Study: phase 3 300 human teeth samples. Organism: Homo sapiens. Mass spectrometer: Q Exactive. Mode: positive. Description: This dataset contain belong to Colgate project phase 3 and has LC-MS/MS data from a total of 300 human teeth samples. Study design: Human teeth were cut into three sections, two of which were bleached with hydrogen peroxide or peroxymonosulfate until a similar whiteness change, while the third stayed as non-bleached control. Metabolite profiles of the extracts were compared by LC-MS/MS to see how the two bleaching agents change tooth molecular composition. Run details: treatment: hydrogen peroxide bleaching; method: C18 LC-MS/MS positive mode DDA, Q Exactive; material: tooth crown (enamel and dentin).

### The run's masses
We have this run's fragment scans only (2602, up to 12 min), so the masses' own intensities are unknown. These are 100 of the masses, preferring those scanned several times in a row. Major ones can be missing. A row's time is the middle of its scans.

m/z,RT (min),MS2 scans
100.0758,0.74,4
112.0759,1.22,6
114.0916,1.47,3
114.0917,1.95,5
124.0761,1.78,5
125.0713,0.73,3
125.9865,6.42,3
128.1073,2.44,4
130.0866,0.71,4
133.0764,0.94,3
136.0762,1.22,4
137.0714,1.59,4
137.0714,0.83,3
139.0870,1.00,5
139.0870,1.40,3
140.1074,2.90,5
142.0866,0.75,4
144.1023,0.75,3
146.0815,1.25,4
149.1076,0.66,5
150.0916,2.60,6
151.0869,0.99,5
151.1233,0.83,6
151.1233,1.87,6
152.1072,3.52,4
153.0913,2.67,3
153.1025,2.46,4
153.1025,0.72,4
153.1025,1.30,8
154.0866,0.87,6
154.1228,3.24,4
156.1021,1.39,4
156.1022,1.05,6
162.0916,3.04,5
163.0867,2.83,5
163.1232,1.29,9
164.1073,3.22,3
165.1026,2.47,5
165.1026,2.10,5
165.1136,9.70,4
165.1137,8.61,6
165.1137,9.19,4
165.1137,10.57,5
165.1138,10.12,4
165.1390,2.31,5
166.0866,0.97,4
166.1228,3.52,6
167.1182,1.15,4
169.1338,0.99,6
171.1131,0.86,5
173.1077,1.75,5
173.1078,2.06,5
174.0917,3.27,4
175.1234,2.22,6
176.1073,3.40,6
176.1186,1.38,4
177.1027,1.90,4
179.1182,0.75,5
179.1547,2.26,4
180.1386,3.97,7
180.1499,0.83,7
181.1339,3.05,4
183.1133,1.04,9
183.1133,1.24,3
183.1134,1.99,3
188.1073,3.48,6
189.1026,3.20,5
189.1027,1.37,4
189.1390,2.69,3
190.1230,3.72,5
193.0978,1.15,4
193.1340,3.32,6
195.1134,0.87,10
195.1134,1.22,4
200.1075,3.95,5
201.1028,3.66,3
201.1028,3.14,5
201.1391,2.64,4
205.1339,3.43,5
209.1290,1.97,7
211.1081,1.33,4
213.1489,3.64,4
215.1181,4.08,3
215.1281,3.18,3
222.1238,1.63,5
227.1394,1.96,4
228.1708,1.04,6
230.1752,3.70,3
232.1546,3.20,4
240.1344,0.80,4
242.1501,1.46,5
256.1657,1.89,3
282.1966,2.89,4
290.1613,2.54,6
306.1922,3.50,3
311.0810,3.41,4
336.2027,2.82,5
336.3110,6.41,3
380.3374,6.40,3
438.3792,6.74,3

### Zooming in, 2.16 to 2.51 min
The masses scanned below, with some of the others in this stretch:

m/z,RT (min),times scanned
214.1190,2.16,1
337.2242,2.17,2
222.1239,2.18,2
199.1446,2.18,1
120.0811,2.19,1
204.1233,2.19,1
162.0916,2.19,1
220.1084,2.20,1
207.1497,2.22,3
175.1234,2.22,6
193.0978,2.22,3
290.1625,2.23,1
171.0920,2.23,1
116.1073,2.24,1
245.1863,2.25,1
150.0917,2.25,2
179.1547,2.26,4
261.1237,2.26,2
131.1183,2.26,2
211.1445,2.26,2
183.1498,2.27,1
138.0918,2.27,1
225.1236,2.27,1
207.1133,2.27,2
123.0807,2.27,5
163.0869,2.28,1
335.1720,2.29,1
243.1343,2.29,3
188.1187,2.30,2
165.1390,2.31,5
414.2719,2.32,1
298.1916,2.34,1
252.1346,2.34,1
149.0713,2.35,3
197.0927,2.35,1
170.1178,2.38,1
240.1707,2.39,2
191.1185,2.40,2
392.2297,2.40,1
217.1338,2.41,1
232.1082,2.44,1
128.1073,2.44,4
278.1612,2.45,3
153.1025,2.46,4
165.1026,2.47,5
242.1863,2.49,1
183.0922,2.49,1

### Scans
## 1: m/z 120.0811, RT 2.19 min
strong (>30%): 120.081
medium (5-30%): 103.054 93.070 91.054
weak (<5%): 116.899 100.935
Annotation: The ion is C8H10N+. Confidence 1.00.
Annotated peaks:
120.081: C8H10N+ precursor
103.054: C8H7+ loss of NH3
93.070: C7H9+ loss of HCN
91.054: C7H7+ loss of CH3N

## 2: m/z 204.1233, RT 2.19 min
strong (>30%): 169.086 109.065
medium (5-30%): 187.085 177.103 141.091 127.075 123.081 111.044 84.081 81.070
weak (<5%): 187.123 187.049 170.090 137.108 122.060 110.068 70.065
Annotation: Likely formula C9H14O4 ([M+NH4]+, ion C9H18NO4+). Confidence 0.96. Class: Lactones.
Candidates for C9H14O4 [M+NH4]+, with the chance of each:
3-(2,2-dimethyl-5-oxooxolan-3-yl)propanoic acid, CC1(C)OC(=O)CC1CCC(=O)O 6%
3-hydroxy-5,5-dimethyl-3-(2-oxopropyl)oxolan-2-one, CC(=O)CC1(O)CC(C)(C)OC1=O 4%
none of these 90%
Annotated peaks:
169.086: C9H13O3+ loss of H2O + NH3
141.091: C8H13O2+ loss of CH5NO2
127.075: C7H11O2+ loss of C2H7NO2
123.081: C8H11O+
111.044: C6H7O2+
109.065: C7H9O+
81.070: C6H9+

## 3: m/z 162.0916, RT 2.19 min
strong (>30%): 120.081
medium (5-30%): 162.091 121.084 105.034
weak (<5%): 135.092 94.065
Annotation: The ion is C10H12NO+. Confidence 1.00.
Annotated peaks:
162.091: C10H12NO+ precursor
120.081: C8H10N+ loss of C2H2O
105.034: C7H5O+ loss of C3H7N

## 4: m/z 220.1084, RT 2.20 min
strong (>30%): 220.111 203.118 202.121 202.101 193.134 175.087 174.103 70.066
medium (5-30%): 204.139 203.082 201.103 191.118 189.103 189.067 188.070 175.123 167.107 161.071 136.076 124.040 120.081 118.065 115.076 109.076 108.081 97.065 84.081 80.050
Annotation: Likely formula C11H13N3O2 ([M+H]+, ion C11H14N3O2+). Confidence 0.78.
Annotated peaks:
203.082: C11H11N2O2+ loss of NH3
189.067: C10H9N2O2+ loss of CH5N
175.087: C10H11N2O+ loss of CH3NO
174.103: C10H12N3+ loss of CH2O2
161.071: C9H9N2O+ loss of C2H5NO
136.076: C8H10NO+ loss of C3H4N2O
124.040: C6H6NO2+ loss of C5H8N2
120.081: C8H10N+
118.065: C8H8N+
115.076: C6H11O2+
109.076: C6H9N2+
108.081: C7H10N+
97.065: C6H9O+
84.081: C5H10N+
80.050: C5H6N+
70.066: C4H8N+

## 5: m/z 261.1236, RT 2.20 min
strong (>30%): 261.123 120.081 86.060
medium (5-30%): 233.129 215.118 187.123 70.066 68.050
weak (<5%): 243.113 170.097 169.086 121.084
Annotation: Likely cyclo(-L-Phe-D-6-Hyp), O=C1C(Cc2ccccc2)N=C(O)C2(O)CCCN12 or a close isomer (C14H16N2O3, [M+H]+). Confidence 0.73. Class: Carboxylic acids and derivatives.
Candidates for C14H16N2O3 [M+H]+, with the chance of each:
cyclo(-L-Phe-D-6-Hyp), O=C1C(Cc2ccccc2)N=C(O)C2(O)CCCN12 15%
cyclo(Phe-4-Hyp), O=C1C(Cc2ccccc2)N=C(O)C2CC(O)CN12 15%
3S-hydroxylcyclo(S-Pro-S-Phe), O=C1NC(Cc2ccccc2)C(=O)N2C(O)CCC12 8%
none of these 62%
Annotated peaks:
261.123: C14H17N2O3+ precursor
243.113: C14H15N2O2+ loss of H2O
233.129: C13H17N2O2+ loss of CO
215.118: C13H15N2O+ loss of CH2O2
187.123: C12H15N2+ loss of C2H2O3
170.097: C12H12N+ loss of C2H5NO3
169.086: C9H13O3+ loss of C5H4N2
120.081: C8H10N+
86.060: C4H8NO+
70.066: C4H8N+
68.050: C4H6N+

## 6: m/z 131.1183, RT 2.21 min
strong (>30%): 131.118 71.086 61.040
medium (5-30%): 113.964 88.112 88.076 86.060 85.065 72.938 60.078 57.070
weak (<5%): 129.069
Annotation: Likely formula C6H14N2O ([M+H]+, ion C6H15N2O+). Confidence 0.96.
Annotated peaks:
131.118: C6H15N2O+ precursor
88.112: C5H14N+ loss of HNCO
88.076: C4H10NO+ loss of C2H5N
86.060: C4H8NO+ loss of C2H7N
85.065: C5H9O+ loss of CH6N2
71.086: C5H11+ loss of CH4N2O
57.070: C4H9+ loss of C2H6N2O

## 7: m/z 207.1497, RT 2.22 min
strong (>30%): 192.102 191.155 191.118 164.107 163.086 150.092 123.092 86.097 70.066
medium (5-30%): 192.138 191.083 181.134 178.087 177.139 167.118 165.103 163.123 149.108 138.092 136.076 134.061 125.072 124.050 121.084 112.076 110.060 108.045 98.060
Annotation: Likely formula C12H18N2O ([M+H]+, ion C12H19N2O+). A better scan would help confirm this. Confidence 0.81.
Candidates for C12H18N2O [M+H]+, with the chance of each:
N-[4-(2-aminoethyl)phenyl]butanamide, CCCC(=O)Nc1ccc(CCN)cc1 23%
none of these 77%
Annotated peaks:
191.118: C11H15N2O+ loss of CH4
181.134: C10H17N2O+ loss of C2H2
177.139: C11H17N2+ loss of CH2O
167.118: C9H15N2O+ loss of C3H4
165.103: C9H13N2O+ loss of C3H6
164.107: C10H14NO+ loss of C2H5N
163.123: C10H15N2+ loss of C2H4O
163.086: C9H11N2O+ loss of C3H8
150.092: C9H12NO+ loss of C3H7N
149.108: C9H13N2+ loss of C3H6O
138.092: C8H12NO+ loss of C4H7N
136.076: C8H10NO+ loss of C4H9N
134.061: C8H8NO+ loss of C4H11N
125.072: C6H9N2O+ loss of C6H10
123.092: C7H11N2+ loss of C5H8O
112.076: C6H10NO+ loss of C6H9N
110.060: C6H8NO+ loss of C6H11N
108.045: C6H6NO+ loss of C6H13N
98.060: C5H8NO+
86.097: C5H12N+
70.066: C4H8N+

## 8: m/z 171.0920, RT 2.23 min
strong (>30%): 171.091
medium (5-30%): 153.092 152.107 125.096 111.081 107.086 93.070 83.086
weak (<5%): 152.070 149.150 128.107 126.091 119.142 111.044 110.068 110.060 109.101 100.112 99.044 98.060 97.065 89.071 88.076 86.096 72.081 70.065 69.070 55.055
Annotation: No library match. No confident formula. Fragments with one fitting formula: 109.101 C8H13+, 93.070 C7H9+, 83.086 C6H11+, 69.070 C5H9+, 55.055 C4H7+.

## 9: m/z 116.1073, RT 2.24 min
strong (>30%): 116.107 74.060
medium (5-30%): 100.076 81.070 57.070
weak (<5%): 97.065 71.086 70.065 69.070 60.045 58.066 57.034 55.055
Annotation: The ion is C6H14NO+. Confidence 1.00.
Annotated peaks:
116.107: C6H14NO+ precursor
100.076: C5H10NO+ loss of CH4
81.070: C6H9+ loss of H2O + NH3
74.060: C3H8NO+ loss of C3H6
71.086: C5H11+ loss of CH3NO
70.065: C4H8N+ loss of C2H6O
60.045: C2H6NO+ loss of C4H8
57.070: C4H9+ loss of C2H5NO
57.034: C3H5O+ loss of C3H9N
55.055: C4H7+ loss of C2H7NO

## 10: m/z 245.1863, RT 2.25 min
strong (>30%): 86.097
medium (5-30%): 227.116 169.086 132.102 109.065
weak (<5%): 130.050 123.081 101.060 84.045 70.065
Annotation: Formula C12H24N2O3, ion [M+H]+. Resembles Leucylleucine (C(CC(C)C)(NC(=O)C(N)CC(C)C)C(=O)O) but not peak for peak; possibly an isomer. Could also be H-Leu-Ile-OH (CCC(C)C(NC(=O)C(N)CC(C)C)C(=O)O). Belongs to Carboxylic acids and derivatives.
Annotated peaks:
132.102: C6H14NO2+
86.097: C5H12N+
70.065: C4H8N+

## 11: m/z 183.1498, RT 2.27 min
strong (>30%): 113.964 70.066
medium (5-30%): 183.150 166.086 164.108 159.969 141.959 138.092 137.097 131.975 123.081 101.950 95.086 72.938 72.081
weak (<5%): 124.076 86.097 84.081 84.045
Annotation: Tentative composition C10H19N2O+. Confidence 0.59.
Annotated peaks:
183.150: C10H19N2O+ precursor
138.092: C8H12NO+ loss of C2H7N
137.097: C9H13O+ loss of CH6N2
124.076: C7H10NO+ loss of C3H9N
123.081: C8H11O+ loss of C2H8N2
95.086: C7H11+ loss of C3H8N2O
86.097: C5H12N+ loss of C5H7NO
84.045: C4H6NO+ loss of C6H13N
72.081: C4H10N+
70.066: C4H8N+

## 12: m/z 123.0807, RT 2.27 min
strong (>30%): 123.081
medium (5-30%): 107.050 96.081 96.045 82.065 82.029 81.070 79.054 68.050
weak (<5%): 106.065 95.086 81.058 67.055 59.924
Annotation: Likely formula C8H10O ([M+H]+, ion C8H11O+).

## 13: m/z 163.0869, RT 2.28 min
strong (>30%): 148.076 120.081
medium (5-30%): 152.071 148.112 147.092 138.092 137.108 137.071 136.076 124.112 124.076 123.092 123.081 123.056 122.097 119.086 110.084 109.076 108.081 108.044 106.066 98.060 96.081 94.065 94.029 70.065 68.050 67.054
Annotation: The ion is C9H11N2O+. Confidence 0.98.
Annotated peaks:
137.071: C7H9N2O+ loss of C2H2
136.076: C8H10NO+ loss of HCN
124.076: C7H10NO+ loss of C2HN
123.081: C8H11O+ loss of CN2
123.056: C6H7N2O+ loss of C3H4
120.081: C8H10N+ loss of HNCO
109.076: C6H9N2+ loss of C3H2O
108.081: C7H10N+ loss of C2HNO
108.044: C6H6NO+ loss of C3H5N
106.066: C7H8N+ loss of C2H3NO
98.060: C5H8NO+ loss of C4H3N
96.081: C6H10N+ loss of C3HNO
94.065: C6H8N+ loss of C3H3NO
94.029: C5H4NO+ loss of C4H7N
70.065: C4H8N+ loss of C5H3NO
68.050: C4H6N+ loss of C5H5NO
67.054: C5H7+ loss of C4H4N2O

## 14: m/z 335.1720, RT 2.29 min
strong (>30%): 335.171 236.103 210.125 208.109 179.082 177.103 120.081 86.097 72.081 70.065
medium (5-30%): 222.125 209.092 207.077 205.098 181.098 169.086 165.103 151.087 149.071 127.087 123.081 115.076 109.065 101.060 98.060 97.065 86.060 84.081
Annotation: Likely formula C16H22N4O4 ([M+H]+, ion C16H23N4O4+). Confidence 0.81.
Annotated peaks:
335.171: C16H23N4O4+ precursor
236.103: C11H14N3O3+ loss of C5H9NO
222.125: C11H16N3O2+
210.125: C10H16N3O2+
209.092: C10H13N2O3+
208.109: C10H14N3O2+
207.077: C10H11N2O3+
205.098: C11H13N2O2+
181.098: C9H13N2O2+
179.082: C9H11N2O2+
177.103: C10H13N2O+
169.086: C9H13O3+
165.103: C9H13N2O+
151.087: C8H11N2O+
149.071: C8H9N2O+
127.087: C6H11N2O+
123.081: C8H11O+
120.081: C8H10N+
115.076: C6H11O2+
109.065: C7H9O+
101.060: C5H9O2+
98.060: C5H8NO+
97.065: C6H9O+
86.097: C5H12N+
86.060: C4H8NO+
84.081: C5H10N+
72.081: C4H10N+
70.065: C4H8N+

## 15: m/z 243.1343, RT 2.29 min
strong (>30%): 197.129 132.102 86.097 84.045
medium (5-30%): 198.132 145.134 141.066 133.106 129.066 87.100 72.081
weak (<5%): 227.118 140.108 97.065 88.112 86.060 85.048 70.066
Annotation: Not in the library, but it fragments like Pyroglutamylvaline (CC(C)C(NC(=O)C1CCC(=O)N1)C(=O)O) offset by +14.0157 = +CH2. Formula C11H18N2O4, [M+H]+. The link is tentative.
Annotated peaks:
197.129: C10H17N2O2+ loss of CH2O2
132.102: C6H14NO2+
129.066: C5H9N2O2+
86.097: C5H12N+
84.045: C4H6NO+
72.081: C4H10N+
70.066: C4H8N+

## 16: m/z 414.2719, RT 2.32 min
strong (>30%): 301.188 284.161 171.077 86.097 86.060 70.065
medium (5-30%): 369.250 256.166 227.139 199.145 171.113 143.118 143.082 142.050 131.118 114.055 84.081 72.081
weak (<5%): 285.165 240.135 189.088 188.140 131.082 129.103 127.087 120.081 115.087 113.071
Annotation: Likely formula C19H35N5O5 ([M+H]+, ion C19H36N5O5+). Confidence 0.98.
Annotated peaks:
369.250: C18H33N4O4+ loss of CH3NO
301.188: C13H25N4O4+
284.161: C13H22N3O4+
256.166: C12H22N3O3+
240.135: C11H18N3O3+
227.139: C11H19N2O3+
199.145: C10H19N2O2+
189.088: C7H13N2O4+
171.113: C8H15N2O2+
171.077: C7H11N2O3+
143.118: C7H15N2O+
143.082: C6H11N2O2+
142.050: C6H8NO3+
131.118: C6H15N2O+
131.082: C5H11N2O2+
127.087: C6H11N2O+
115.087: C5H11N2O+
114.055: C5H8NO2+
86.097: C5H12N+
86.060: C4H8NO+
84.081: C5H10N+
72.081: C4H10N+
70.065: C4H8N+

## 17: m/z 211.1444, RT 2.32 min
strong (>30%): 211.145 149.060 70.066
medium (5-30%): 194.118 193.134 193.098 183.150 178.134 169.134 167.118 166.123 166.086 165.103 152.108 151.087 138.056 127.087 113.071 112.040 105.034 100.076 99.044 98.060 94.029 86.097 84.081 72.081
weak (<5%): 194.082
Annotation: Likely formula C11H18N2O2 ([M+H]+, ion C11H19N2O2+). Confidence 0.85.
Candidates for C11H18N2O2 [M+H]+, with the chance of each:
Cyclo(proline-leucine), CC(C)CC1NC(=O)C2CCCN2C1=O 29%
none of these 71%
Annotated peaks:
211.145: C11H19N2O2+ precursor
194.118: C11H16NO2+ loss of NH3
193.134: C11H17N2O+ loss of H2O
183.150: C10H19N2O+ loss of CO
169.134: C9H17N2O+ loss of C2H2O
167.118: C9H15N2O+ loss of C2H4O
166.123: C10H16NO+ loss of CH3NO
166.086: C9H12NO2+ loss of C2H7N
165.103: C9H13N2O+ loss of C2H6O
152.108: C9H14NO+ loss of C2H5NO
151.087: C8H11N2O+ loss of C3H8O
138.056: C7H8NO2+ loss of C4H11N
127.087: C6H11N2O+ loss of C5H8O
113.071: C5H9N2O+ loss of C6H10O
112.040: C5H6NO2+ loss of C6H13N
105.034: C7H5O+
100.076: C5H10NO+
99.044: C5H7O2+
98.060: C5H8NO+
94.029: C5H4NO+
86.097: C5H12N+
84.081: C5H10N+
72.081: C4H10N+
70.066: C4H8N+

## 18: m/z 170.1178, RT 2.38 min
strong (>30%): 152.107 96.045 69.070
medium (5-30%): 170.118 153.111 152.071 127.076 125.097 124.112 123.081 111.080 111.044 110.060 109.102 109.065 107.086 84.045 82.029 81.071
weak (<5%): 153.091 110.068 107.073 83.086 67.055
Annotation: The ion is C9H16NO2+. Confidence 1.00.
Annotated peaks:
170.118: C9H16NO2+ precursor
152.107: C9H14NO+ loss of H2O
127.076: C7H11O2+ loss of C2H5N
125.097: C8H13O+ loss of CH3NO
124.112: C8H14N+ loss of CH2O2
123.081: C8H11O+ loss of CH5NO
111.080: C7H11O+ loss of C2H5NO
111.044: C6H7O2+ loss of C3H9N
110.060: C6H8NO+ loss of C3H8O
109.102: C8H13+ loss of CH3NO2
109.065: C7H9O+ loss of C2H7NO
107.086: C8H11+ loss of CH5NO2
96.045: C5H6NO+ loss of C4H10O
84.045: C4H6NO+ loss of C5H10O
82.029: C4H4NO+ loss of C5H12O
81.071: C6H9+ loss of C3H7NO2
69.070: C5H9+
67.055: C5H7+

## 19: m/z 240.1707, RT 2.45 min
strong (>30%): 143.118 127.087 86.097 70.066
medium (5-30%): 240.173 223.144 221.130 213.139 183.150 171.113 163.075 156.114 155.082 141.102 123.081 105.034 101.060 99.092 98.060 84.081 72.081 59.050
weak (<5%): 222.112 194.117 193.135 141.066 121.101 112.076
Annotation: The ion is C12H22N3O2+. Confidence 0.98. Class: Carboxylic acids and derivatives.
Annotated peaks:
240.173: C12H22N3O2+ precursor
223.144: C12H19N2O2+ loss of NH3
194.117: C11H16NO2+ loss of CH6N2
193.135: C11H17N2O+ loss of CH5NO
183.150: C10H19N2O+ loss of C2H3NO
171.113: C8H15N2O2+ loss of C4H7N
156.114: C7H14N3O+ loss of C5H8O
155.082: C7H11N2O2+ loss of C5H11N
143.118: C7H15N2O+ loss of C5H7NO
141.102: C7H13N2O+ loss of C5H9NO
141.066: C6H9N2O2+ loss of C6H13N
127.087: C6H11N2O+
123.081: C8H11O+
121.101: C9H13+
112.076: C6H10NO+
105.034: C7H5O+
101.060: C5H9O2+
99.092: C5H11N2+
98.060: C5H8NO+
86.097: C5H12N+
84.081: C5H10N+
72.081: C4H10N+
70.066: C4H8N+
59.050: C3H7O+

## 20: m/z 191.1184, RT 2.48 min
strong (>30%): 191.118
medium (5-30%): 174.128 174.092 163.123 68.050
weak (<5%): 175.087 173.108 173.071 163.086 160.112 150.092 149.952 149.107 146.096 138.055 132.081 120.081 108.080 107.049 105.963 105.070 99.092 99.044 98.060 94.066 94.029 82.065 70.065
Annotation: The ion is C11H15N2O+. Confidence 0.97.
Annotated peaks:
191.118: C11H15N2O+ precursor
175.087: C10H11N2O+ loss of CH4
174.092: C11H12NO+ loss of NH3
173.108: C11H13N2+ loss of H2O
163.123: C10H15N2+ loss of CO
150.092: C9H12NO+ loss of C2H3N
149.107: C9H13N2+ loss of C2H2O
146.096: C10H12N+ loss of CH3NO
132.081: C9H10N+ loss of C2H5NO
120.081: C8H10N+ loss of C3H5NO
108.080: C7H10N+ loss of C4H5NO
107.049: C7H7O+ loss of C4H8N2
105.070: C8H9+ loss of C3H6N2O
99.092: C5H11N2+ loss of C6H4O
98.060: C5H8NO+ loss of C6H7N
94.066: C6H8N+ loss of C5H7NO
94.029: C5H4NO+ loss of C6H11N
82.065: C5H8N+
70.065: C4H8N+
68.050: C4H6N+

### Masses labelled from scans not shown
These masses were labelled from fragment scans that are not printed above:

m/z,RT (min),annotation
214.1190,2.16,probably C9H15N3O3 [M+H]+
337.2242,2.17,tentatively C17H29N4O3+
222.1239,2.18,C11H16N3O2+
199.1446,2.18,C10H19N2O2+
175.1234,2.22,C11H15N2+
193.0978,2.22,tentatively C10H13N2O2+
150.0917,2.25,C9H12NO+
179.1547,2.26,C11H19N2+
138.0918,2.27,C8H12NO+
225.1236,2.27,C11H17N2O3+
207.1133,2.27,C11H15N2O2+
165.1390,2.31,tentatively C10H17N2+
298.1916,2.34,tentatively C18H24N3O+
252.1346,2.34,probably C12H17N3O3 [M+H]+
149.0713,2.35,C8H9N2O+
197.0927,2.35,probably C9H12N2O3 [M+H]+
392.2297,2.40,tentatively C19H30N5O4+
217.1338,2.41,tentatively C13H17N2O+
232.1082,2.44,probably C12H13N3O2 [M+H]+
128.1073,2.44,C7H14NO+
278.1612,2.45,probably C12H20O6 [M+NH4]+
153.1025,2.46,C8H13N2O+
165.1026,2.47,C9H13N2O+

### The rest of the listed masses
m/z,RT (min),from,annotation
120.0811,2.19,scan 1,C8H10N+
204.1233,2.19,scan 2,probably C9H14O4 [M+NH4]+
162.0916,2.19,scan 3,C10H12NO+
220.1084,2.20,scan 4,probably C11H13N3O2 [M+H]+
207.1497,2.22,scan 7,probably C12H18N2O [M+H]+
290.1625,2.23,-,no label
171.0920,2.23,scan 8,no label
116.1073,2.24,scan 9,C6H14NO+
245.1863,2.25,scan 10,"tentatively Leucylleucine or an isomer, C12H24N2O3 [M+H]+"
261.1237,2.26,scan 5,"likely cyclo(-L-Phe-D-6-Hyp) or an isomer, C14H16N2O3 [M+H]+"
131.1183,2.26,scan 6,probably C6H14N2O [M+H]+
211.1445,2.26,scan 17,probably C11H18N2O2 [M+H]+
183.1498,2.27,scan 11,tentatively C10H19N2O+
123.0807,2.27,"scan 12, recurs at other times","probably C8H10O [M+H]+ (perhaps background, or a peak's tail)"
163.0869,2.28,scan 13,C9H11N2O+
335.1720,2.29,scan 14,probably C16H22N4O4 [M+H]+
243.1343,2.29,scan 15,probably C11H18N2O4 [M+H]+
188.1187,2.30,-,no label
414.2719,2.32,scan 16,probably C19H35N5O5 [M+H]+
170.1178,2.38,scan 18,C9H16NO2+
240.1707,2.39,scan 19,C12H22N3O2+
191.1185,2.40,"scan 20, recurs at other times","C11H15N2O+ (perhaps background, or a peak's tail)"
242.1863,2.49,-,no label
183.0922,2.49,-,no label